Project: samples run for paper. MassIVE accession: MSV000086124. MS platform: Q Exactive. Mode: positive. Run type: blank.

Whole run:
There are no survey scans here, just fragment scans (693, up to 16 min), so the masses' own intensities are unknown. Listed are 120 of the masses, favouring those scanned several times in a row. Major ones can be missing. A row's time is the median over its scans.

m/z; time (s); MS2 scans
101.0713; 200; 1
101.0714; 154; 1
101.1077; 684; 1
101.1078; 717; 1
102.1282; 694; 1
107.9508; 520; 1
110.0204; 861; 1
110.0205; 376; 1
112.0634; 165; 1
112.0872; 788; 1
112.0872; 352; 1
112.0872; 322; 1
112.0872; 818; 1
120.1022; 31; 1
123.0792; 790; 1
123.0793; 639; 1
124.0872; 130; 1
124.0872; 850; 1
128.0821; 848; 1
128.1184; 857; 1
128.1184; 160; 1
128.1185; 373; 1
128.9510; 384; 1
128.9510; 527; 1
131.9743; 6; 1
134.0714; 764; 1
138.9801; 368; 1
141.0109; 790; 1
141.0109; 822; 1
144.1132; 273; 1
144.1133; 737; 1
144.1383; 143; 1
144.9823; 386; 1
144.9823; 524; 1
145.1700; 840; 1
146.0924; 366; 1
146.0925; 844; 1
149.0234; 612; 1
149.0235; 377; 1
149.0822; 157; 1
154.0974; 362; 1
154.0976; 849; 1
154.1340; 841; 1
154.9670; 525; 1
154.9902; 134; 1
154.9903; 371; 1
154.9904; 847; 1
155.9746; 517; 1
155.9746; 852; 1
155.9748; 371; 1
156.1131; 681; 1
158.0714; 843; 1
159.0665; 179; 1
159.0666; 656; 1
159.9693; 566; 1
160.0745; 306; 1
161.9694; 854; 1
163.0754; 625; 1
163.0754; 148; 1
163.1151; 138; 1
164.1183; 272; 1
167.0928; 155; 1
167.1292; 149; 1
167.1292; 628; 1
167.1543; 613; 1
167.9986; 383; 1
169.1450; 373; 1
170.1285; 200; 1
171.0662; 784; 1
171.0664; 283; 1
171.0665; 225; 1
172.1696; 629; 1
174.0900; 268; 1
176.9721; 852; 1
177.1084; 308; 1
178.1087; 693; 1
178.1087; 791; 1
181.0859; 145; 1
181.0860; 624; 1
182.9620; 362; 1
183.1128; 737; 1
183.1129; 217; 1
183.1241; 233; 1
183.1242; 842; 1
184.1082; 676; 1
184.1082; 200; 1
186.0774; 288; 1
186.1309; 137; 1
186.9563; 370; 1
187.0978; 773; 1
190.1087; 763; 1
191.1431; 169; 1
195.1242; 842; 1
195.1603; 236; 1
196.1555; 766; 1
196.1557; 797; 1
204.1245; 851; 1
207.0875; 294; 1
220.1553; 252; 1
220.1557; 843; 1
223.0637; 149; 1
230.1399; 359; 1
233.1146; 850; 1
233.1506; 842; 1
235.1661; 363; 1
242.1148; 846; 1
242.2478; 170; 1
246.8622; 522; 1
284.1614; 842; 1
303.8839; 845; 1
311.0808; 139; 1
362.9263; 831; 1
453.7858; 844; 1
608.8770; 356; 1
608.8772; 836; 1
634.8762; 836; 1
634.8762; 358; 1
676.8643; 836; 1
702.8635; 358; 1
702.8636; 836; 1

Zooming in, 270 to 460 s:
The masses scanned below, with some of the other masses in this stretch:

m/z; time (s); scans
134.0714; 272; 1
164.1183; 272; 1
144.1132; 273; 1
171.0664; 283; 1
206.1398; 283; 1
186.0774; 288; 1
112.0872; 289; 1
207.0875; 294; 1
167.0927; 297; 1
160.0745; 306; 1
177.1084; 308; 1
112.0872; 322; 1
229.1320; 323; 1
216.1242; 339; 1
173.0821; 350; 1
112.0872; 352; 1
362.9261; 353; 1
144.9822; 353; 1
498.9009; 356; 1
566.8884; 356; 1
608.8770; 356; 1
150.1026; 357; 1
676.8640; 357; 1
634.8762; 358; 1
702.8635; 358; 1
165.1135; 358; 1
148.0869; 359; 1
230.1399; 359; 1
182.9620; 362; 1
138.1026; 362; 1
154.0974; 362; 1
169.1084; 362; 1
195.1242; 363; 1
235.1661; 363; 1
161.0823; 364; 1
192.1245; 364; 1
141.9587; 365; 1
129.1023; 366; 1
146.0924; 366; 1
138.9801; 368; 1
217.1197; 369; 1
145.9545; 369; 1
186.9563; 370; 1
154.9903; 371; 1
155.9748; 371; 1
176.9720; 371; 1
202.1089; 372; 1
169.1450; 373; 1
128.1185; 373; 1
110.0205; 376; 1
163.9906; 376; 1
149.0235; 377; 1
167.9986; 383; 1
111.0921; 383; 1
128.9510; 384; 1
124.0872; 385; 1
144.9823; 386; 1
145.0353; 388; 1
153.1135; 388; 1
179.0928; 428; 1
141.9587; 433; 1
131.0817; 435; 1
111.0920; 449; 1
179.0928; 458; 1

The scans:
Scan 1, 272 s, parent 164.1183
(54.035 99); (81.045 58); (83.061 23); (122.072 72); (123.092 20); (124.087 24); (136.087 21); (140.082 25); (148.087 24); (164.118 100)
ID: Likely formula C9H13N3 ([M+H]+, ion C9H14N3+). Confidence 0.77.
Peak assignments: 54.035: C3H4N+ loss of C6H10N2; 81.045: C4H5N2+ loss of C5H9N; 83.061: C4H7N2+ loss of C5H7N; 122.072: C6H8N3+ loss of C3H6; 123.092: C7H11N2+ loss of C2H3N; 124.087: C6H10N3+ loss of C3H4; 136.087: C7H10N3+ loss of C2H4; 148.087: C8H10N3+ loss of CH4; 164.118: precursor
Structure candidates for C9H13N3 [M+H]+, most likely first: 3-[2-cyanoethyl(prop-2-enyl)amino]propanenitrile, C=CCN(CCC#N)CCC#N (29%); not listed (71%)

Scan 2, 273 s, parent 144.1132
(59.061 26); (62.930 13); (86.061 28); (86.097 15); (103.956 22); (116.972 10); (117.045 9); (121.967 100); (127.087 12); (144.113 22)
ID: Tentative composition C6H14N3O+.

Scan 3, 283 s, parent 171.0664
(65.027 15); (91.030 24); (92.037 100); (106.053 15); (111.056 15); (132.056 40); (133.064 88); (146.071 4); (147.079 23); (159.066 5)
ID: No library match. Formula candidates: C9H7N4+, score 0.67. If right, neutral C9H6N4, [M+H]+. Assuming C9H7N4+: assigned product ions: 132.056 C7H6N3+, 91.030 C5H3N2+.

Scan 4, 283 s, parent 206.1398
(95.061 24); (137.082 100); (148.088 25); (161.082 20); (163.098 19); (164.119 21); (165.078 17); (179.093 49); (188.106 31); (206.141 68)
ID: Tentative composition C10H16N5+. Confidence 0.68.
Peak assignments: 95.061: C5H7N2+ loss of C5H9N3; 137.082: C6H9N4+ loss of C4H7N; 148.088: C8H10N3+ loss of C2H6N2; 161.082: C8H9N4+ loss of C2H7N; 163.098: C8H11N4+ loss of C2H5N; 164.119: C9H14N3+ loss of CH2N2; 206.141: precursor

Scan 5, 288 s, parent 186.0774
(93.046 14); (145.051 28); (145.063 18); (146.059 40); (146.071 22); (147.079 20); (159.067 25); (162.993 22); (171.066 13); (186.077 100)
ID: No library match. Formula candidates: C8H12NO4+, score 0.18. Losses from the precursor: HCN to 159.067.

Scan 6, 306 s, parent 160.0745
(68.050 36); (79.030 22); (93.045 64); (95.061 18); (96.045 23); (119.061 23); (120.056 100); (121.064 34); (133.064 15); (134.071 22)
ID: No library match. No formula scored well. Losses from the precursor: HCN to 133.064.

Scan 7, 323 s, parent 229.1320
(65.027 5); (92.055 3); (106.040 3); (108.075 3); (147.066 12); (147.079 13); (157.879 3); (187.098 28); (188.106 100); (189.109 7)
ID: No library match. Formula candidates: C14H17N2O+, score 0.16.

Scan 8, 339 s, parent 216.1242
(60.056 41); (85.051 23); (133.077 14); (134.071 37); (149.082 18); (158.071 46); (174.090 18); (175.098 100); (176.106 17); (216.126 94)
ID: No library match. No formula scored well.

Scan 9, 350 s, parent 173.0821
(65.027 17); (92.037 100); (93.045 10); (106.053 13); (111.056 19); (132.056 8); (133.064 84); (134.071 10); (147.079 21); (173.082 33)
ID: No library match. Formula candidates: C9H9N4+, score 0.73. If right, neutral C9H8N4, [M+H]+. Assuming C9H9N4+: assigned product ions: 134.071 C7H8N3+, 132.056 C7H6N3+, 93.045 C5H5N2+.

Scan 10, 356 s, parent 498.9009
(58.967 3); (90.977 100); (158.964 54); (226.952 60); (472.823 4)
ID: Reads as salt cluster ion. Confidence 0.96.

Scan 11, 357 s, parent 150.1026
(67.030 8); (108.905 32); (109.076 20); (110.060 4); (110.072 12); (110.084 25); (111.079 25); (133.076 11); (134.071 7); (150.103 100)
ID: Composition C8H12N3+; not identified further. Confidence 0.95.
Peak assignments: 67.030: C3H3N2+ loss of C5H9N; 109.076: C6H9N2+ loss of C2H3N; 110.072: C5H8N3+ loss of C3H4; 133.076: C8H9N2+ loss of NH3; 134.071: C7H8N3+ loss of CH4; 150.103: precursor

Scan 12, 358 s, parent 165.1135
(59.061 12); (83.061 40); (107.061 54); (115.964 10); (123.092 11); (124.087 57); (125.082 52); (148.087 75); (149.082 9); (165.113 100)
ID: Composition C8H13N4+; not identified further. Confidence 1.00.
Peak assignments: 59.061: C2H7N2+ loss of C6H6N2; 83.061: C4H7N2+ loss of C4H6N2; 107.061: C6H7N2+ loss of C2H6N2; 123.092: C7H11N2+ loss of CH2N2; 124.087: C6H10N3+ loss of C2H3N; 125.082: C5H9N4+ loss of C3H4; 148.087: C8H10N3+ loss of NH3; 149.082: C7H9N4+ loss of CH4; 165.113: precursor

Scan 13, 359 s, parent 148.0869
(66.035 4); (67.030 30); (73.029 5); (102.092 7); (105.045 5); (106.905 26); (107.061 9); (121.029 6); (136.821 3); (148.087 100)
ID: Likely formula C8H9N3 ([M+H]+, ion C8H10N3+). Confidence 0.73.
Peak assignments: 66.035: C4H4N+ loss of C4H6N2; 67.030: C3H3N2+ loss of C5H7N; 105.045: C6H5N2+ loss of C2H5N; 107.061: C6H7N2+ loss of C2H3N; 148.087: precursor

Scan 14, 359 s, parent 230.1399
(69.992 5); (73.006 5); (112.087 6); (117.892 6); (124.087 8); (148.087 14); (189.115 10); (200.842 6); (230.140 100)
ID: Tentative composition C12H16N5+. This spectrum alone may not be enough to confirm it. Confidence 0.75.
Peak assignments: 112.087: C5H10N3+ loss of C7H6N2; 124.087: C6H10N3+ loss of C6H6N2; 148.087: C8H10N3+ loss of C4H6N2; 189.115: C10H13N4+ loss of C2H3N; 230.140: precursor

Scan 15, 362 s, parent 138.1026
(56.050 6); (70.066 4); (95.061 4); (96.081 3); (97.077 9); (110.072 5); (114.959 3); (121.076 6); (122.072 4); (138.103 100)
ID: Composition C7H12N3+; not identified further. Confidence 0.97.
Peak assignments: 56.050: C3H6N+ loss of C4H6N2; 70.066: C4H8N+ loss of C3H4N2; 95.061: C5H7N2+ loss of C2H5N; 96.081: C6H10N+ loss of CH2N2; 97.077: C5H9N2+ loss of C2H3N; 110.072: C5H8N3+ loss of C2H4; 121.076: C7H9N2+ loss of NH3; 122.072: C6H8N3+ loss of CH4; 138.103: precursor

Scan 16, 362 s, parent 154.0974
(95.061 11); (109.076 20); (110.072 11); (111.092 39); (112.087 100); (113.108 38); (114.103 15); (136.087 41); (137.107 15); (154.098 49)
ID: Composition C7H12N3O+; not identified further. Confidence 1.00.
Peak assignments: 95.061: C5H7N2+ loss of C2H5NO; 109.076: C6H9N2+ loss of CH3NO; 110.072: C5H8N3+ loss of C2H4O; 111.092: C6H11N2+ loss of HNCO; 112.087: C5H10N3+ loss of C2H2O; 136.087: C7H10N3+ loss of H2O; 154.098: precursor

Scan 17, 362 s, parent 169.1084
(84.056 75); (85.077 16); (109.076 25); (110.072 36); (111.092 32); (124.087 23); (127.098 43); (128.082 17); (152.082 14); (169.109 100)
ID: Composition C7H13N4O+; not identified further. Confidence 0.98.
Peak assignments: 84.056: C3H6N3+ loss of C4H7NO; 85.077: C4H9N2+ loss of C3H4N2O; 109.076: C6H9N2+ loss of CH4N2O; 110.072: C5H8N3+ loss of C2H5NO; 111.092: C6H11N2+ loss of CH2N2O; 124.087: C6H10N3+ loss of CH3NO; 127.098: C5H11N4+ loss of C2H2O; 128.082: C5H10N3O+ loss of C2H3N; 152.082: C7H10N3O+ loss of NH3; 169.109: precursor

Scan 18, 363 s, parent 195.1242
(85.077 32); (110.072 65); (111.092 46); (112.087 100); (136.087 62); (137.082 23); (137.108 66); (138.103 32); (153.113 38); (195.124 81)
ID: Tentative composition C9H15N4O+. Confidence 0.55.
Peak assignments: 85.077: C4H9N2+ loss of C5H6N2O; 110.072: C5H8N3+ loss of C4H7NO; 111.092: C6H11N2+ loss of C3H4N2O; 112.087: C5H10N3+ loss of C4H5NO; 136.087: C7H10N3+ loss of C2H5NO; 137.082: C6H9N4+ loss of C3H6O; 137.108: C8H13N2+ loss of CH2N2O; 138.103: C7H12N3+ loss of C2H3NO; 153.113: C7H13N4+ loss of C2H2O; 195.124: precursor

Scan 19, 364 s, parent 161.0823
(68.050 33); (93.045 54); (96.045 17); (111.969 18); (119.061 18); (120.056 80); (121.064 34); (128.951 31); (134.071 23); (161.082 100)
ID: Composition C8H9N4+; not identified further. Confidence 1.00.
Peak assignments: 68.050: C4H6N+ loss of C4H3N3; 93.045: C5H5N2+ loss of C3H4N2; 119.061: C7H7N2+ loss of CH2N2; 120.056: C6H6N3+ loss of C2H3N; 134.071: C7H8N3+ loss of HCN; 161.082: precursor

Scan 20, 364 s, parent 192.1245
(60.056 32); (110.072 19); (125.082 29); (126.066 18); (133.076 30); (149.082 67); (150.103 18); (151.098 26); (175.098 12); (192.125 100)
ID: Composition C9H14N5+; not identified further. Confidence 0.98.
Peak assignments: 110.072: C5H8N3+ loss of C4H6N2; 125.082: C5H9N4+ loss of C4H5N; 133.076: C8H9N2+ loss of CH5N3; 149.082: C7H9N4+ loss of C2H5N; 150.103: C8H12N3+ loss of CH2N2; 151.098: C7H11N4+ loss of C2H3N; 175.098: C9H11N4+ loss of NH3; 192.125: precursor

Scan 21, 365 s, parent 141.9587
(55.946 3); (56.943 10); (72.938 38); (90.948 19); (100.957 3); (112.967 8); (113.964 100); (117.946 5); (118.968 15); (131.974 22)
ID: Reads as inorganic or metal-containing ion. Confidence 0.80.

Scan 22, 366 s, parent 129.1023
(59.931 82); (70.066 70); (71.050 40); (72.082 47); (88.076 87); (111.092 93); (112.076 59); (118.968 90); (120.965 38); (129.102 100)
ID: Composition C6H13N2O+; not identified further. Confidence 1.00.
Peak assignments: 70.066: C4H8N+ loss of C2H5NO; 71.050: C4H7O+ loss of C2H6N2; 72.082: C4H10N+ loss of C2H3NO; 88.076: C4H10NO+ loss of C2H3N; 111.092: C6H11N2+ loss of H2O; 112.076: C6H10NO+ loss of NH3; 129.102: precursor

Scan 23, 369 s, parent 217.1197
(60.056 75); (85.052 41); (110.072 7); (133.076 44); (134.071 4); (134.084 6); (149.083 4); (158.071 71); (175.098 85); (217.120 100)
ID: Likely formula C10H12N6 ([M+H]+, ion C10H13N6+). Confidence 0.98.
Peak assignments: 110.072: C5H8N3+ loss of C5H5N3; 133.076: C8H9N2+ loss of C2H4N4; 134.071: C7H8N3+ loss of C3H5N3; 149.083: C7H9N4+ loss of C3H4N2; 158.071: C9H8N3+ loss of CH5N3; 175.098: C9H11N4+ loss of CH2N2; 217.120: precursor

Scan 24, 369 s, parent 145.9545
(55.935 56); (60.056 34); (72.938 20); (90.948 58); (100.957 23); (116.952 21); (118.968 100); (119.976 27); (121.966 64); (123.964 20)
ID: Reads as inorganic or metal-containing ion. Confidence 0.80.

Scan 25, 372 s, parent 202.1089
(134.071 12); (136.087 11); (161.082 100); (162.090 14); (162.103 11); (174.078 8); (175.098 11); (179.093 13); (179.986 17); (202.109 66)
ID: Composition C10H12N5+; not identified further. Confidence 0.98.
Peak assignments: 134.071: C7H8N3+ loss of C3H4N2; 136.087: C7H10N3+ loss of C3H2N2; 161.082: C8H9N4+ loss of C2H3N; 162.103: C9H12N3+ loss of CN2; 174.078: C8H8N5+ loss of C2H4; 175.098: C9H11N4+ loss of HCN; 202.109: precursor

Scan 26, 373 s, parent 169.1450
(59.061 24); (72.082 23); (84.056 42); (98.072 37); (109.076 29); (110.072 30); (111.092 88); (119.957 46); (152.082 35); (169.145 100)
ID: Likely formula C8H16N4 ([M+H]+, ion C8H17N4+). Confidence 0.85.
Peak assignments: 59.061: C2H7N2+ loss of C6H10N2; 72.082: C4H10N+ loss of C4H7N3; 84.056: C3H6N3+ loss of C5H11N; 98.072: C4H8N3+ loss of C4H9N; 109.076: C6H9N2+ loss of C2H8N2; 110.072: C5H8N3+ loss of C3H9N; 111.092: C6H11N2+ loss of C2H6N2; 169.145: precursor

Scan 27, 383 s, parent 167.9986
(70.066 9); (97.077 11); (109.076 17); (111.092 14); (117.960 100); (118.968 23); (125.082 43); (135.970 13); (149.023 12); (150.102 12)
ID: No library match. No formula scored well.

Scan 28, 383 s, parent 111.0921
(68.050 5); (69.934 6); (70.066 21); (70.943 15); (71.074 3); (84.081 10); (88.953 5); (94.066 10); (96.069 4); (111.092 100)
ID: Composition C6H11N2+; not identified further. Confidence 1.00.
Peak assignments: 68.050: C4H6N+ loss of C2H5N; 70.066: C4H8N+ loss of C2H3N; 84.081: C5H10N+ loss of HCN; 94.066: C6H8N+ loss of NH3; 111.092: precursor

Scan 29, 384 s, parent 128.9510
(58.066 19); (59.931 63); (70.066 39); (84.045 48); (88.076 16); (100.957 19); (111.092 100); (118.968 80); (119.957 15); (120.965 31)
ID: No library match. No formula scored well. Losses from the precursor: CO to 100.957.

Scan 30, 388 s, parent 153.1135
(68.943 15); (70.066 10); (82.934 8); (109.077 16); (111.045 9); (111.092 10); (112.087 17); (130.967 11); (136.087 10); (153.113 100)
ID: Tentative composition C7H13N4+. Confidence 0.90.
Peak assignments: 70.066: C4H8N+ loss of C3H5N3; 109.077: C6H9N2+ loss of CH4N2; 111.092: C6H11N2+ loss of CH2N2; 112.087: C5H10N3+ loss of C2H3N; 136.087: C7H10N3+ loss of NH3; 153.113: precursor

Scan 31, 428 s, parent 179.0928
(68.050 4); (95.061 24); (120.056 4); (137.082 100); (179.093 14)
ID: Likely formula C8H10N4O ([M+H]+, ion C8H11N4O+). Confidence 0.91.
Peak assignments: 68.050: C4H6N+ loss of C4H5N3O; 95.061: C5H7N2+ loss of C3H4N2O; 120.056: C6H6N3+ loss of C2H5NO; 137.082: C6H9N4+ loss of C2H2O; 179.093: precursor

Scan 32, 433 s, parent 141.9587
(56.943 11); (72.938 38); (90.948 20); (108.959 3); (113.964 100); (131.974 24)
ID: Reads as inorganic or metal-containing ion. Confidence 0.80.

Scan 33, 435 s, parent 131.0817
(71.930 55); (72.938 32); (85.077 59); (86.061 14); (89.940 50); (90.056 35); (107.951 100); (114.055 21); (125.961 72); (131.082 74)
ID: Tentative composition C5H11N2O2+. Some main peaks are unassigned, so the spectrum may be mixed.

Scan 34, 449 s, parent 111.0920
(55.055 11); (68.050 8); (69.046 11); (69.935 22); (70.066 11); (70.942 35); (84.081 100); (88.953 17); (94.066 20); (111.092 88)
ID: Composition C6H11N2+; not identified further. Confidence 1.00.
Peak assignments: 55.055: C4H7+ loss of C2H4N2; 68.050: C4H6N+ loss of C2H5N; 69.046: C3H5N2+ loss of C3H6; 70.066: C4H8N+ loss of C2H3N; 84.081: C5H10N+ loss of HCN; 94.066: C6H8N+ loss of NH3; 111.092: precursor

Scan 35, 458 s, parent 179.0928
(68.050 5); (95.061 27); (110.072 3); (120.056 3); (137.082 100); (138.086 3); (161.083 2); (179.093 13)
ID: Likely formula C8H10N4O ([M+H]+, ion C8H11N4O+). Confidence 0.91.
Peak assignments: 68.050: C4H6N+ loss of C4H5N3O; 95.061: C5H7N2+ loss of C3H4N2O; 137.082: C6H9N4+ loss of C2H2O; 179.093: precursor

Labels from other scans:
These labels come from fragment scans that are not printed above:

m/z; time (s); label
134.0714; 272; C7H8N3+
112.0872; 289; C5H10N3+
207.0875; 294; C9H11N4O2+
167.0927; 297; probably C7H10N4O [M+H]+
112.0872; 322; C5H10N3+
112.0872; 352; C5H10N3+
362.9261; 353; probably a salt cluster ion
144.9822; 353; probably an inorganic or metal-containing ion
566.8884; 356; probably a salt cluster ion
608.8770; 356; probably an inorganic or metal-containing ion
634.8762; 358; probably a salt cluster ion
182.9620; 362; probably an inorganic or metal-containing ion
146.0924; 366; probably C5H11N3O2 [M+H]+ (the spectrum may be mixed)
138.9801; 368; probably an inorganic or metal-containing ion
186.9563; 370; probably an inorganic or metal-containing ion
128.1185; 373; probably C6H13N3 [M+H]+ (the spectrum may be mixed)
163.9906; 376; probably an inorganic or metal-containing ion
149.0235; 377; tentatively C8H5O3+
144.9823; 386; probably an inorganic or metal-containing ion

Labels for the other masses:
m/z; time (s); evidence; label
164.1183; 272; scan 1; probably C9H13N3 [M+H]+
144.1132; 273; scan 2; tentatively C6H14N3O+
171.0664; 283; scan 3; unknown
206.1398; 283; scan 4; tentatively C10H16N5+
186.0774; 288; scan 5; unknown
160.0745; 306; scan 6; unknown
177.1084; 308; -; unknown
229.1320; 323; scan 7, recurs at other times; unknown (perhaps background, or a peak's tail)
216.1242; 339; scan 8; unknown
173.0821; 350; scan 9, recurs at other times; unknown (perhaps background, or a peak's tail)
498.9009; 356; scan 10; probably a salt cluster ion
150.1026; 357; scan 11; C8H12N3+
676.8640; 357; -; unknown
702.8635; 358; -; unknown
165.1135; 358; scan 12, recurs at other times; C8H13N4+ (perhaps background, or a peak's tail)
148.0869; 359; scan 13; probably C8H9N3 [M+H]+
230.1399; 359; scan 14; tentatively C12H16N5+
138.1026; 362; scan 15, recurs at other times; C7H12N3+ (perhaps background, or a peak's tail)
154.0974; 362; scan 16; C7H12N3O+
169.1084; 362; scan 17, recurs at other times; C7H13N4O+ (perhaps background, or a peak's tail)
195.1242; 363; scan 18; tentatively C9H15N4O+
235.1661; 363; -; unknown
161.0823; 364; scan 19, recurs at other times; C8H9N4+ (perhaps background, or a peak's tail)
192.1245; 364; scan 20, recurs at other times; C9H14N5+ (perhaps background, or a peak's tail)
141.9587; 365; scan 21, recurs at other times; probably an inorganic or metal-containing ion (perhaps background, or a peak's tail)
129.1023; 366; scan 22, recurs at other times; C6H13N2O+ (perhaps background, or a peak's tail)
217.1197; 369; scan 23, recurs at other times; probably C10H12N6 [M+H]+ (perhaps background, or a peak's tail)
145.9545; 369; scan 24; probably an inorganic or metal-containing ion
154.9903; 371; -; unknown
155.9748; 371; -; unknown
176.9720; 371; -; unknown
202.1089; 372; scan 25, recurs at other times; C10H12N5+ (perhaps background, or a peak's tail)
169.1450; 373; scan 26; probably C8H16N4 [M+H]+
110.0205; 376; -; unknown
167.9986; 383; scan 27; unknown
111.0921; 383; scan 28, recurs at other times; C6H11N2+ (perhaps background, or a peak's tail)
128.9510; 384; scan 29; unknown
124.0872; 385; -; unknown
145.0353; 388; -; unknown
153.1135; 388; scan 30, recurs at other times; tentatively C7H13N4+ (perhaps background, or a peak's tail)
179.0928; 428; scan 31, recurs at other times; probably C8H10N4O [M+H]+ (perhaps background, or a peak's tail)
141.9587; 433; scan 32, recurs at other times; probably an inorganic or metal-containing ion (perhaps background, or a peak's tail)
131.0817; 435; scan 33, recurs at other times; tentatively C5H11N2O2+ (the spectrum may be mixed) (perhaps background, or a peak's tail)
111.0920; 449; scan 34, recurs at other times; C6H11N2+ (perhaps background, or a peak's tail)
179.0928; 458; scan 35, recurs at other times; probably C8H10N4O [M+H]+ (perhaps background, or a peak's tail)